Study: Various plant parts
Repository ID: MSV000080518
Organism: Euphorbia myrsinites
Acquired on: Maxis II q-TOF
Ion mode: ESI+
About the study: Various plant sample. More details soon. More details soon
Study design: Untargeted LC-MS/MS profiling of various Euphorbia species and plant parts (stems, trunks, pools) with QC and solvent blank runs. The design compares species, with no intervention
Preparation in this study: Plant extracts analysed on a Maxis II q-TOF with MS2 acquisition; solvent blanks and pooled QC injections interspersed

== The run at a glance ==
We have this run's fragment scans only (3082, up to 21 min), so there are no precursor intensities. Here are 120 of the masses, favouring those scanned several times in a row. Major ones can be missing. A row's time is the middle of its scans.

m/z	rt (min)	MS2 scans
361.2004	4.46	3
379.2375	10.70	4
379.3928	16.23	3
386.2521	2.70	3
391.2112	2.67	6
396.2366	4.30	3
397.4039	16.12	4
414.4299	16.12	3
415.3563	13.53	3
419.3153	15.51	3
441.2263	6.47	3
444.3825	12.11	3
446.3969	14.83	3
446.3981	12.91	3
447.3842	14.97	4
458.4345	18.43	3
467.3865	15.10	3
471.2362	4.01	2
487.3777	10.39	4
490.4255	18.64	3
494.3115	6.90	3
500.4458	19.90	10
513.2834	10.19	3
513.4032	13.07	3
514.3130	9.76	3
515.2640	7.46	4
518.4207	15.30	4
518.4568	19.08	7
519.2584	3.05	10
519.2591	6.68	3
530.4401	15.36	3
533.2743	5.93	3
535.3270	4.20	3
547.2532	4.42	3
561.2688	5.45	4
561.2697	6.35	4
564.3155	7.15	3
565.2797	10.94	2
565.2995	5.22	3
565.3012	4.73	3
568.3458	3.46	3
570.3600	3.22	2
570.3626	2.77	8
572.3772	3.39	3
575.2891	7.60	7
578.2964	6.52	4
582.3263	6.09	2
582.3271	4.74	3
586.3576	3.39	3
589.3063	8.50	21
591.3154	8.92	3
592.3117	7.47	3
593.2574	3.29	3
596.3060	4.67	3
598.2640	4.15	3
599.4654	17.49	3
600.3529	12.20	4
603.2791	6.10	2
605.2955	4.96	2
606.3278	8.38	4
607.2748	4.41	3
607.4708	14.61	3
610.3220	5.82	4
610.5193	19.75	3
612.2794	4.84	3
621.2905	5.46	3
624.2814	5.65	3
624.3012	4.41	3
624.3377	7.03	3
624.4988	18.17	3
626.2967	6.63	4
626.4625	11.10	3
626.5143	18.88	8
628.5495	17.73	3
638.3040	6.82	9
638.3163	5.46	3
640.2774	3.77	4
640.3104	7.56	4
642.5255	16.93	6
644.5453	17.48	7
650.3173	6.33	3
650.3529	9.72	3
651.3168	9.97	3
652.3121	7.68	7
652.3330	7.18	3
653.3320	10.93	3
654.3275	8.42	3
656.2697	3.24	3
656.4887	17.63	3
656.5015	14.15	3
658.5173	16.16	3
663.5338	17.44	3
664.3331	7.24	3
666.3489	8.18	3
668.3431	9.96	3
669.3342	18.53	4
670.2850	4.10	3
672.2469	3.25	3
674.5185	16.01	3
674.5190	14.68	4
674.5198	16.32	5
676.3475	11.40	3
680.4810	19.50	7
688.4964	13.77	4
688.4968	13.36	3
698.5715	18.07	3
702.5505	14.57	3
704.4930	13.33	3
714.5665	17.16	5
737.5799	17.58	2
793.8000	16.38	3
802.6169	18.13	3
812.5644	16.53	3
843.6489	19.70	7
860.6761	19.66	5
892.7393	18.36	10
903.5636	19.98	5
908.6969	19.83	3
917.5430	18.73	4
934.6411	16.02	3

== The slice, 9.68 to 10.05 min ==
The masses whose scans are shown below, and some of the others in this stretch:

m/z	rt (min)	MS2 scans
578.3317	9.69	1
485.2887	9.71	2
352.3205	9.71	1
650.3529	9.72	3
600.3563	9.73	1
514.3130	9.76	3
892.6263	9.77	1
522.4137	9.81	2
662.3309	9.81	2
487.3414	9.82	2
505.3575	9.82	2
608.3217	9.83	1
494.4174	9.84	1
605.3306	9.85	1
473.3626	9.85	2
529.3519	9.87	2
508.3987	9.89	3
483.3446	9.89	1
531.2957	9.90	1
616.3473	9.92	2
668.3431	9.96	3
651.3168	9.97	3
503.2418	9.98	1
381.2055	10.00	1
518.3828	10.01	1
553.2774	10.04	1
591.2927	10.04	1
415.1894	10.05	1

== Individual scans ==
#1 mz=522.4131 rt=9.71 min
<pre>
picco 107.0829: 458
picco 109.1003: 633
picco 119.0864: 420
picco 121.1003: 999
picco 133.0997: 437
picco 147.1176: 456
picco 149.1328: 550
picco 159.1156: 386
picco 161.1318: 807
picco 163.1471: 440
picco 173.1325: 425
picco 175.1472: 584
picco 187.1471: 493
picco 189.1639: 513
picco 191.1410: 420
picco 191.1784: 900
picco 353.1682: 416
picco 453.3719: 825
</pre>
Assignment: The ion is C31H56NO5+. Confidence 1.00.
Peak formulas, by exact mass: 109.1003 C8H13+ | 159.1156 C12H15+ | 163.1471 C12H19+ | 173.1325 C13H17+ | 175.1472 C13H19+ | 187.1471 C14H19+ | 189.1639 C14H21+ | 191.1410 C13H19O+ | 191.1784 C14H23+

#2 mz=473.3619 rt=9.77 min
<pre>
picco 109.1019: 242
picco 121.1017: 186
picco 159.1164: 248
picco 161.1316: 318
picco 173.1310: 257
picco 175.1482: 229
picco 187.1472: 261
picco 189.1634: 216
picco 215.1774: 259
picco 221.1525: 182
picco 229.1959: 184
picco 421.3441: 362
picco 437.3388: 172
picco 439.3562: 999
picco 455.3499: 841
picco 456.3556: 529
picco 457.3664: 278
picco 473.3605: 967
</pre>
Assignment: The ion is C30H49O4+. A better scan would help confirm this. Confidence 0.98.
Peak formulas, by exact mass: 159.1164 C12H15+ | 173.1310 C13H17+ | 175.1482 C13H19+ | 187.1472 C14H19+ | 189.1634 C14H21+ | 215.1774 C16H23+ | 221.1525 C14H21O2+ | 437.3388 C30H45O2+ | 455.3499 C30H47O3+ | 456.3556 C30H48O3+• | 473.3605 C30H49O4+ precursor

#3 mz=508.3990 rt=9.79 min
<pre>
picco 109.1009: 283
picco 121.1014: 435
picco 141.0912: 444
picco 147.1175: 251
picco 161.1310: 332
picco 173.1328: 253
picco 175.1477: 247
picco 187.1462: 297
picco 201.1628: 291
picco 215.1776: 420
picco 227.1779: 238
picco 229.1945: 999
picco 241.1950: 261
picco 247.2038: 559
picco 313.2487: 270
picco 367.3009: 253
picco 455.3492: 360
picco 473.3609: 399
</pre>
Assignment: C30H54NO5+; most likely C30H50O5 as [M+NH4]+. No structure assigned. Confidence 0.95.
Peak formulas, by exact mass: 109.1009 C8H13+ | 141.0912 C8H13O2+ | 175.1477 C13H19+ | 187.1462 C14H19+ | 201.1628 C15H21+ | 215.1776 C16H23+ | 227.1779 C17H23+ | 229.1945 C17H25+ | 241.1950 C18H25+ | 247.2038 C17H27O+ | 455.3492 C30H47O3+ | 473.3609 C30H49O4+

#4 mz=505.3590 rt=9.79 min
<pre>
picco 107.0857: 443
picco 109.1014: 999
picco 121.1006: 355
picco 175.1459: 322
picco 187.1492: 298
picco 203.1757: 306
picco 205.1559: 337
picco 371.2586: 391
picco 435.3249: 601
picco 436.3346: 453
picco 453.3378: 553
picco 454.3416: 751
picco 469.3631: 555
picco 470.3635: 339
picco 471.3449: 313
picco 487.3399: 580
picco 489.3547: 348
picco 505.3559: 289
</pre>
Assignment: Fragments with one fitting formula: 109.1014 C8H13+, 107.0857 C8H11+. No formula scored well. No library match.

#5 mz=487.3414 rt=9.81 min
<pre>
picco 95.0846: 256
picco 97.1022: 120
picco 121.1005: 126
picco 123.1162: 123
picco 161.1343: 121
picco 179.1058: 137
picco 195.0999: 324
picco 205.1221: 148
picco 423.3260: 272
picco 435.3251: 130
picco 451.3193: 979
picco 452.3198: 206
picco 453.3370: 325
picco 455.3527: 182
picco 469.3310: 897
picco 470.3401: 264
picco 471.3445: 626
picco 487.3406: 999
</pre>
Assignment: The ion is C30H47O5+. Confidence 0.99.
Peak formulas, by exact mass: 95.0846 C7H11+ | 123.1162 C9H15+ | 179.1058 C11H15O2+ | 195.0999 C11H15O3+ | 205.1221 C13H17O2+ | 423.3260 C29H43O2+ | 451.3193 C30H43O3+ | 469.3310 C30H45O4+ | 487.3406 C30H47O5+ precursor

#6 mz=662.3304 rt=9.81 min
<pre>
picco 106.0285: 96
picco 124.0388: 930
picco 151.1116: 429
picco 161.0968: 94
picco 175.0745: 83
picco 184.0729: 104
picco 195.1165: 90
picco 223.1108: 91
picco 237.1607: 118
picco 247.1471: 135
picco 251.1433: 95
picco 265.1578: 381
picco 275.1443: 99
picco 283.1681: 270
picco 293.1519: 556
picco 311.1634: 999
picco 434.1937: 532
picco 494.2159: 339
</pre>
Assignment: Fragments with one fitting formula: 151.1116 C10H15O+. No formula scored well. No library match.

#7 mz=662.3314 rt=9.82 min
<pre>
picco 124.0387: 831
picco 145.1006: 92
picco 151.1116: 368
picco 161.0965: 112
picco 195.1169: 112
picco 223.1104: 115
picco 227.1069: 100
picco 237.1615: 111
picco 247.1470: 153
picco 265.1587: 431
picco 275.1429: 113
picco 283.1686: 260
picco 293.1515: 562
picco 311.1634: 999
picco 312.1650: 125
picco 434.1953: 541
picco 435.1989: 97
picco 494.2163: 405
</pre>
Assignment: Fragments with one fitting formula: 151.1116 C10H15O+, 145.1006 C11H13+. Candidate ion formulas, none certain: C38H48NO9+, score 0.25. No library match.

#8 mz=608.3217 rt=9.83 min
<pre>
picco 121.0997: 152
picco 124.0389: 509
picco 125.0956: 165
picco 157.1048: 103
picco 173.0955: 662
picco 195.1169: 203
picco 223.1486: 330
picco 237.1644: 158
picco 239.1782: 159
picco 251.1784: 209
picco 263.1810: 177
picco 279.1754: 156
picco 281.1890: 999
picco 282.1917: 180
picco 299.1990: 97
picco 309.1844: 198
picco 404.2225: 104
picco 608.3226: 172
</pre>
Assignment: Fragments with one fitting formula: 125.0956 C8H13O+, 124.0389 C6H6NO2+. Candidate ion formulas, none certain: C30H51NNaO8S+, score 0.16. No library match.

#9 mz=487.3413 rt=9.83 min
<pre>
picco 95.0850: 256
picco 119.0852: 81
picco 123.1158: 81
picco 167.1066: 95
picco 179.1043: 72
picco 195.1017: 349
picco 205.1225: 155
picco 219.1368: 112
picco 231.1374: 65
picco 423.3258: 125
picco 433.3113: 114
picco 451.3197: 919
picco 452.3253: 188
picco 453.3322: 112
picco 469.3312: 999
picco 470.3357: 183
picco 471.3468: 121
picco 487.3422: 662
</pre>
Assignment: The ion is C30H47O5+. Confidence 0.98.
Peak formulas, by exact mass: 95.0850 C7H11+ | 119.0852 C9H11+ | 123.1158 C9H15+ | 167.1066 C10H15O2+ | 195.1017 C11H15O3+ | 205.1225 C13H17O2+ | 219.1368 C14H19O2+ | 231.1374 C15H19O2+ | 423.3258 C29H43O2+ | 451.3197 C30H43O3+ | 469.3312 C30H45O4+ | 487.3422 C30H47O5+ precursor

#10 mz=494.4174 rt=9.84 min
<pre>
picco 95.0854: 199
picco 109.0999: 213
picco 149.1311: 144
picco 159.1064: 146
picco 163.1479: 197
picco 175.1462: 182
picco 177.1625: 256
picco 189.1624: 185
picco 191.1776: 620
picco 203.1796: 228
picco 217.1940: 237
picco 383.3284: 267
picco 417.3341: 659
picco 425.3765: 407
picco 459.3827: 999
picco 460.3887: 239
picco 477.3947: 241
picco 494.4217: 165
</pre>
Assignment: Tentative composition C30H56NO4+. Confidence 0.86.
Chance of each structure for C30H52O4 [M+NH4]+: Protopanaxatriol, CC(C)=CCCC(C)(O)C1CCC2(C)C1C(O)CC1C3(C)CCC(O)C(C)(C)C3C(O)CC12C 22% | none of these 78%
Peak formulas, by exact mass: 95.0854 C7H11+ | 109.0999 C8H13+ | 163.1479 C12H19+ | 177.1625 C13H21+ | 189.1624 C14H21+ | 191.1776 C14H23+ | 203.1796 C15H23+ | 217.1940 C16H25+ | 383.3284 C27H43O+ | 417.3341 C27H45O3+ | 459.3827 C30H51O3+ | 494.4217 C30H56NO4+ precursor

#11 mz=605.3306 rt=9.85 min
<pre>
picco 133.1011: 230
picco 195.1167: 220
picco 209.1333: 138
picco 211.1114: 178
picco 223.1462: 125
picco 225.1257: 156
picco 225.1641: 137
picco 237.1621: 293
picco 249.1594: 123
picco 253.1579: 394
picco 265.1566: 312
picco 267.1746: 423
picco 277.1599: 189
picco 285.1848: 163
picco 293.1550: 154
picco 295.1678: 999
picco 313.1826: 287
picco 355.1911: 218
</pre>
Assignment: The ion is C33H49O10+. Confidence 0.97.
Peak formulas, by exact mass: 195.1167 C15H15+ | 211.1114 C15H15O+ | 223.1462 C17H19+ | 225.1257 C16H17O+ | 237.1621 C18H21+ | 253.1579 C18H21O+ | 265.1566 C19H21O+ | 267.1746 C19H23O+ | 285.1848 C19H25O2+ | 295.1678 C20H23O2+ | 313.1826 C13H29O8+

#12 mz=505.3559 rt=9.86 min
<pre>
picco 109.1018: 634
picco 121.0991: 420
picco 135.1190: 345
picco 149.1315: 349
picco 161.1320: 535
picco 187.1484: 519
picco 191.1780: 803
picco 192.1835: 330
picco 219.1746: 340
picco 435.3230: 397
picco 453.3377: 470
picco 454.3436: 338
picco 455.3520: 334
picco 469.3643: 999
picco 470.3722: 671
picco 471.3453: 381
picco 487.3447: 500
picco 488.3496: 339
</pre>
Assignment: Losses from the precursor: H2O to 487.3447. No formula scored well. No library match.

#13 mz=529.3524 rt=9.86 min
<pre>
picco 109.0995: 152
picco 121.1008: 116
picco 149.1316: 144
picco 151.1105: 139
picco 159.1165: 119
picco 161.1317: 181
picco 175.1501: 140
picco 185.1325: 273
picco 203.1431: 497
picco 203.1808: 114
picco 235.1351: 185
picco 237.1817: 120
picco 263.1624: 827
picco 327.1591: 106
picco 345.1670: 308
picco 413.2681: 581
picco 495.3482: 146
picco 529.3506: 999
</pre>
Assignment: Tentative composition C32H49O6+. Confidence 0.65.
Peak formulas, by exact mass: 151.1105 C10H15O+ | 159.1165 C12H15+ | 185.1325 C14H17+ | 203.1431 C14H19O+ | 263.1624 C16H23O3+ | 327.1591 C20H23O4+ | 345.1670 C20H25O5+ | 413.2681 C26H37O4+ | 529.3506 C32H49O6+ precursor

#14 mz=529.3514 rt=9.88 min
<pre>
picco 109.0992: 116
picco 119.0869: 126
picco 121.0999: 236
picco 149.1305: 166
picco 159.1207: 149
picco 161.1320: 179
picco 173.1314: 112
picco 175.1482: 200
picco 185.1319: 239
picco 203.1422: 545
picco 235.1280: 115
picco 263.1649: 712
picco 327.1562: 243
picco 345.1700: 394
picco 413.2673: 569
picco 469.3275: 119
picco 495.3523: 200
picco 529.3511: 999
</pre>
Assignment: Tentative composition C32H49O6+. Confidence 0.65.
Peak formulas, by exact mass: 173.1314 C13H17+ | 175.1482 C13H19+ | 185.1319 C14H17+ | 203.1422 C14H19O+ | 327.1562 C20H23O4+ | 345.1700 C20H25O5+ | 413.2673 C26H37O4+ | 469.3275 C30H45O4+ | 529.3511 C32H49O6+ precursor

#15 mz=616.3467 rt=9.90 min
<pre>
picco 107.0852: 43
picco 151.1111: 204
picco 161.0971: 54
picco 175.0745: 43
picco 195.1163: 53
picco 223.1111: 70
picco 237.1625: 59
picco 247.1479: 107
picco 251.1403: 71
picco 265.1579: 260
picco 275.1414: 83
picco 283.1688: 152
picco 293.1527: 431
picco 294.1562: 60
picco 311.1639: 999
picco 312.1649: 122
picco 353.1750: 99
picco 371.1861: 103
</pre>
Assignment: C34H50NO9+; most likely C34H46O9 as [M+NH4]+. No structure assigned. Confidence 0.98.
Peak formulas, by exact mass: 107.0852 C8H11+ | 151.1111 C10H15O+ | 175.0745 C11H11O2+ | 195.1163 C15H15+ | 223.1111 C16H15O+ | 237.1625 C18H21+ | 247.1479 C19H19+ | 265.1579 C19H21O+ | 275.1414 C20H19O+ | 283.1688 C19H23O2+ | 293.1527 C20H21O2+ | 311.1639 C20H23O3+ | 353.1750 C22H25O4+

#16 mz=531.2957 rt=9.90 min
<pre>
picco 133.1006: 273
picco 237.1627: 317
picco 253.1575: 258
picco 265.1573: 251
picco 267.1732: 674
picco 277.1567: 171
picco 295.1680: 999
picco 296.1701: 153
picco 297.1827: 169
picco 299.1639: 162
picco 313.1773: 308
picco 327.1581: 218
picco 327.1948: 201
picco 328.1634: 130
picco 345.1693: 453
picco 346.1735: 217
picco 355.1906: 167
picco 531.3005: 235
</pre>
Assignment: Tentative composition C30H43O8+. Confidence 0.87.
Peak formulas, by exact mass: 237.1627 C18H21+ | 253.1575 C18H21O+ | 265.1573 C19H21O+ | 267.1732 C19H23O+ | 277.1567 C20H21O+ | 295.1680 C20H23O2+ | 297.1827 C20H25O2+ | 299.1639 C19H23O3+ | 313.1773 C20H25O3+ | 327.1581 C20H23O4+ | 327.1948 C21H27O3+ | 328.1634 C20H24O4+• | 345.1693 C20H25O5+ | 355.1906 C22H27O4+

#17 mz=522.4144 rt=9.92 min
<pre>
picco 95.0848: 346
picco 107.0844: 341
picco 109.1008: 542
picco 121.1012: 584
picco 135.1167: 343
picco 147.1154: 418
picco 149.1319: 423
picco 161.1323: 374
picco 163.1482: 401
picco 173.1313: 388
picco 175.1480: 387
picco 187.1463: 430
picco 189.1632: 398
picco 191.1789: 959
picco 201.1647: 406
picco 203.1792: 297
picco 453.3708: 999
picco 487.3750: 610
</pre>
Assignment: C31H56NO5+; most likely C31H52O5 as [M+NH4]+. No structure assigned. Confidence 0.99.
Peak formulas, by exact mass: 95.0848 C7H11+ | 107.0844 C8H11+ | 109.1008 C8H13+ | 135.1167 C10H15+ | 147.1154 C11H15+ | 163.1482 C12H19+ | 173.1313 C13H17+ | 175.1480 C13H19+ | 187.1463 C14H19+ | 189.1632 C14H21+ | 191.1789 C14H23+ | 203.1792 C15H23+ | 487.3750 C31H51O4+

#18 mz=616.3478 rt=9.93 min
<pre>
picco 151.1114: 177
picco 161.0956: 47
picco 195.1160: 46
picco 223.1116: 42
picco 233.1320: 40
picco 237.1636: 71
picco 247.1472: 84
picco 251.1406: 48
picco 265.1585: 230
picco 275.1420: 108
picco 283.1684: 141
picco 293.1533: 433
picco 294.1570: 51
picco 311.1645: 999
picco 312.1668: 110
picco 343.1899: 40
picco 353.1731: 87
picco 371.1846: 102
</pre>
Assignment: C34H50NO9+; most likely C34H46O9 as [M+NH4]+. No structure assigned. Confidence 0.98.
Peak formulas, by exact mass: 151.1114 C10H15O+ | 161.0956 C11H13O+ | 195.1160 C15H15+ | 223.1116 C16H15O+ | 237.1636 C18H21+ | 247.1472 C19H19+ | 251.1406 C18H19O+ | 265.1585 C19H21O+ | 275.1420 C20H19O+ | 283.1684 C19H23O2+ | 293.1533 C20H21O2+ | 311.1645 C20H23O3+ | 343.1899 C21H27O4+ | 353.1731 C22H25O4+ | 371.1846 C22H27O5+

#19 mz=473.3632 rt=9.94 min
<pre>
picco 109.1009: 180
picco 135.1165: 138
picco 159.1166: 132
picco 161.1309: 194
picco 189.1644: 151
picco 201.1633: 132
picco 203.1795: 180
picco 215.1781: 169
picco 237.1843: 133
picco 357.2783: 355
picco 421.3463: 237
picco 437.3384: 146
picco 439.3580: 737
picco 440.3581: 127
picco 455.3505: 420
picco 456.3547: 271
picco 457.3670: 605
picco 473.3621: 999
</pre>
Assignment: The ion is C30H49O4+. This ion alone may not settle the call. Confidence 0.92.
Peak formulas, by exact mass: 109.1009 C8H13+ | 135.1165 C10H15+ | 159.1166 C12H15+ | 201.1633 C15H21+ | 203.1795 C15H23+ | 215.1781 C16H23+ | 237.1843 C15H25O2+ | 357.2783 C24H37O2+ | 437.3384 C30H45O2+ | 455.3505 C30H47O3+ | 473.3621 C30H49O4+ precursor

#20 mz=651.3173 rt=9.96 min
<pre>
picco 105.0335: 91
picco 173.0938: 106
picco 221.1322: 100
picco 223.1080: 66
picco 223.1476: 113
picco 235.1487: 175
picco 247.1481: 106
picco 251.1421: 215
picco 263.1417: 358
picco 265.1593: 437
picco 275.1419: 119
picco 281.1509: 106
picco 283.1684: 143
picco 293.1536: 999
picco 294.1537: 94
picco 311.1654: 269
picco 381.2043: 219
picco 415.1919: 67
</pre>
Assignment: Tentative composition C37H47O10+. This ion alone may not settle the call. Confidence 0.66.
Peak formulas, by exact mass: 105.0335 C7H5O+ | 221.1322 C17H17+ | 223.1476 C17H19+ | 247.1481 C19H19+ | 251.1421 C18H19O+ | 263.1417 C19H19O+ | 275.1419 C20H19O+ | 281.1509 C19H21O2+ | 283.1684 C19H23O2+ | 293.1536 C20H21O2+ | 381.2043 C24H29O4+ | 415.1919 C20H31O9+

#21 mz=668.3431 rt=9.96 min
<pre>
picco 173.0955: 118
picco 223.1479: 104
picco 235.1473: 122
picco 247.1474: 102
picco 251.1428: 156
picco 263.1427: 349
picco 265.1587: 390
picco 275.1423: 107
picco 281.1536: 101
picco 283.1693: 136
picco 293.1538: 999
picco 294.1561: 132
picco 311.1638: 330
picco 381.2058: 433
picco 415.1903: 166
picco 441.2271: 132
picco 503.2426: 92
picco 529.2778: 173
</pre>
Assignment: C37H50NO10+; most likely C37H46O10 as [M+NH4]+. No structure assigned. Confidence 0.87. Likely class: Prenol lipids.
Peak formulas, by exact mass: 173.0955 C12H13O+ | 223.1479 C17H19+ | 235.1473 C18H19+ | 247.1474 C19H19+ | 251.1428 C18H19O+ | 263.1427 C19H19O+ | 265.1587 C19H21O+ | 275.1423 C20H19O+ | 281.1536 C19H21O2+ | 283.1693 C19H23O2+ | 293.1538 C20H21O2+ | 311.1638 C20H23O3+ | 381.2058 C24H29O4+ | 415.1903 C27H27O4+ | 503.2426 C31H35O6+ | 529.2778 C30H41O8+

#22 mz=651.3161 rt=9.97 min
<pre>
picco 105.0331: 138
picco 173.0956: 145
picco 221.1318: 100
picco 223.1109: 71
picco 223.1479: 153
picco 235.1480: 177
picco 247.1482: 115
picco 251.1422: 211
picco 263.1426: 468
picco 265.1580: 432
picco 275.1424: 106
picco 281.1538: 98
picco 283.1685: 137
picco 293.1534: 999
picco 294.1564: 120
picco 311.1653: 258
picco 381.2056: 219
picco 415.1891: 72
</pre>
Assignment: Appears at about the same time as scan 21, and together they fit one molecule, C37H46O10, as [M+NH4]+ there and [M+H]+ here. That would make the ion C37H47O10+.
Peak formulas, by exact mass: 105.0331 C7H5O+ | 173.0956 C12H13O+ | 221.1318 C17H17+ | 223.1109 C16H15O+ | 223.1479 C17H19+ | 235.1480 C18H19+ | 247.1482 C19H19+ | 251.1422 C18H19O+ | 263.1426 C19H19O+ | 265.1580 C19H21O+ | 275.1424 C20H19O+ | 281.1538 C19H21O2+ | 283.1685 C19H23O2+ | 293.1534 C20H21O2+ | 381.2056 C24H29O4+ | 415.1891 C27H27O4+

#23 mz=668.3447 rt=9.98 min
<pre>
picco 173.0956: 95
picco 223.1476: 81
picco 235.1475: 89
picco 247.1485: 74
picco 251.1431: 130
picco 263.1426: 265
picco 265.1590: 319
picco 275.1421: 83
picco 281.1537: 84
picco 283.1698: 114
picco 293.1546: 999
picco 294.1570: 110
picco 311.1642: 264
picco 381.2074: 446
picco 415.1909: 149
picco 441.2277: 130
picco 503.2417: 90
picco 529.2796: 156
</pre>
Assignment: The ion is C37H50NO10+. Confidence 0.93. Likely class: Prenol lipids.
Peak formulas, by exact mass: 173.0956 C12H13O+ | 223.1476 C17H19+ | 235.1475 C18H19+ | 251.1431 C18H19O+ | 263.1426 C19H19O+ | 265.1590 C19H21O+ | 275.1421 C20H19O+ | 281.1537 C19H21O2+ | 311.1642 C20H23O3+ | 381.2074 C27H27NO+• | 415.1909 C27H27O4+ | 503.2417 C31H35O6+

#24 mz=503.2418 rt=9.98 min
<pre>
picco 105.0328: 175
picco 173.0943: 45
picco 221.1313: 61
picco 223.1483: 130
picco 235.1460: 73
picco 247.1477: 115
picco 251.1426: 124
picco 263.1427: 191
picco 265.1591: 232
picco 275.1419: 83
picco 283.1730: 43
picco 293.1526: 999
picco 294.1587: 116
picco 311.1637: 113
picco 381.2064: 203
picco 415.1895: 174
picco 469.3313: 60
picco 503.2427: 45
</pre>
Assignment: Tentative composition C31H35O6+. Confidence 0.85.
Peak formulas, by exact mass: 105.0328 C7H5O+ | 173.0943 C12H13O+ | 221.1313 C17H17+ | 223.1483 C17H19+ | 235.1460 C18H19+ | 247.1477 C19H19+ | 251.1426 C18H19O+ | 263.1427 C19H19O+ | 275.1419 C20H19O+ | 293.1526 C20H21O2+ | 311.1637 C20H23O3+ | 381.2064 C24H29O4+ | 415.1895 C27H27O4+ | 503.2427 C31H35O6+ precursor

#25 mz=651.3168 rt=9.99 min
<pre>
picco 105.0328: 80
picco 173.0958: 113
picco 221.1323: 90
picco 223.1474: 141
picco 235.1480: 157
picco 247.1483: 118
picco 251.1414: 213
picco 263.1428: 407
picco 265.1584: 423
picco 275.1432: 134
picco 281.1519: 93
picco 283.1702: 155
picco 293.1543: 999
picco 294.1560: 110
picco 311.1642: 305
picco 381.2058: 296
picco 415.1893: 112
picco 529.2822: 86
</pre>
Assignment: Elutes with scan 21, and the two masses fit one molecule, C37H46O10, as [M+NH4]+ there and [M+H]+ here. The ion is then C37H47O10+.
Peak formulas, by exact mass: 105.0328 C7H5O+ | 173.0958 C12H13O+ | 221.1323 C17H17+ | 223.1474 C17H19+ | 235.1480 C18H19+ | 247.1483 C19H19+ | 251.1414 C18H19O+ | 263.1428 C19H19O+ | 265.1584 C19H21O+ | 275.1432 C20H19O+ | 281.1519 C19H21O2+ | 311.1642 C20H23O3+ | 381.2058 C24H29O4+ | 415.1893 C27H27O4+

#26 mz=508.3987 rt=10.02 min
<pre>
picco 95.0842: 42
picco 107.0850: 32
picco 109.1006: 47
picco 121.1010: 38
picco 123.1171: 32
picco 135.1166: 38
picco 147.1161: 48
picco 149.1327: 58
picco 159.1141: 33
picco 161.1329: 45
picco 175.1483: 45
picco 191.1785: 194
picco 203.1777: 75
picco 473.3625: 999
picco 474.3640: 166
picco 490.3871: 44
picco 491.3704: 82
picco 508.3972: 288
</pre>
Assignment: C30H54NO5+; most likely C30H50O5 as [M+NH4]+. No structure assigned. Confidence 0.97.
Peak formulas, by exact mass: 95.0842 C7H11+ | 109.1006 C8H13+ | 147.1161 C11H15+ | 175.1483 C13H19+ | 191.1785 C14H23+ | 203.1777 C15H23+ | 473.3625 C30H49O4+ | 490.3871 C30H52NO4+ | 491.3704 C30H51O5+ | 508.3972 C30H54NO5+ precursor

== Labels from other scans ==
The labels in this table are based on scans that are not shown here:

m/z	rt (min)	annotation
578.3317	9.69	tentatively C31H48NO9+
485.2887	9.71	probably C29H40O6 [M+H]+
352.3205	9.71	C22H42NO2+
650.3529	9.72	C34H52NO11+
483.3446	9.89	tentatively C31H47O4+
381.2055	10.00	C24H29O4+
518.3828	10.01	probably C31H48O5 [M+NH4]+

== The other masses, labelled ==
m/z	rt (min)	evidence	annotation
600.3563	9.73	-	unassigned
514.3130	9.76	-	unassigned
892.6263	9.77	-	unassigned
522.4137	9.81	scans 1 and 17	probably C31H52O5 [M+NH4]+
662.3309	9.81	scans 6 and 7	unassigned
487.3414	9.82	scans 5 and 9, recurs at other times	C30H47O5+ (perhaps background, or a peak's tail)
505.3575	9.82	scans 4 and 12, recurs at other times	unassigned (perhaps background, or a peak's tail)
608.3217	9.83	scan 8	unassigned
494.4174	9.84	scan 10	tentatively C30H56NO4+
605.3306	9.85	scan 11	C33H49O10+
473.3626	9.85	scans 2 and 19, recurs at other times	probably C30H49O4+ (perhaps background, or a peak's tail)
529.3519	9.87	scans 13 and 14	tentatively C32H49O6+
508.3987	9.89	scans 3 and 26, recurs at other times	probably C30H50O5 [M+NH4]+ (perhaps background, or a peak's tail)
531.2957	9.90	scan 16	tentatively C30H43O8+
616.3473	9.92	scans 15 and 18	probably C34H46O9 [M+NH4]+
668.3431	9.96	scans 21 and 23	probably C37H46O10 [M+NH4]+
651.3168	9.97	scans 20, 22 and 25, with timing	probably [M+H]+ of the molecule that gives 668.3431 (C37H46O10)
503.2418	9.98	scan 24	tentatively C31H35O6+
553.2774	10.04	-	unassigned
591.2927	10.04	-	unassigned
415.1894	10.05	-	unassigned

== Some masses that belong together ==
- At 9.96 min, 2 masses probably come from one molecule, C37H46O10: 668.3431 [M+NH4]+ and 651.3168 [M+H]+.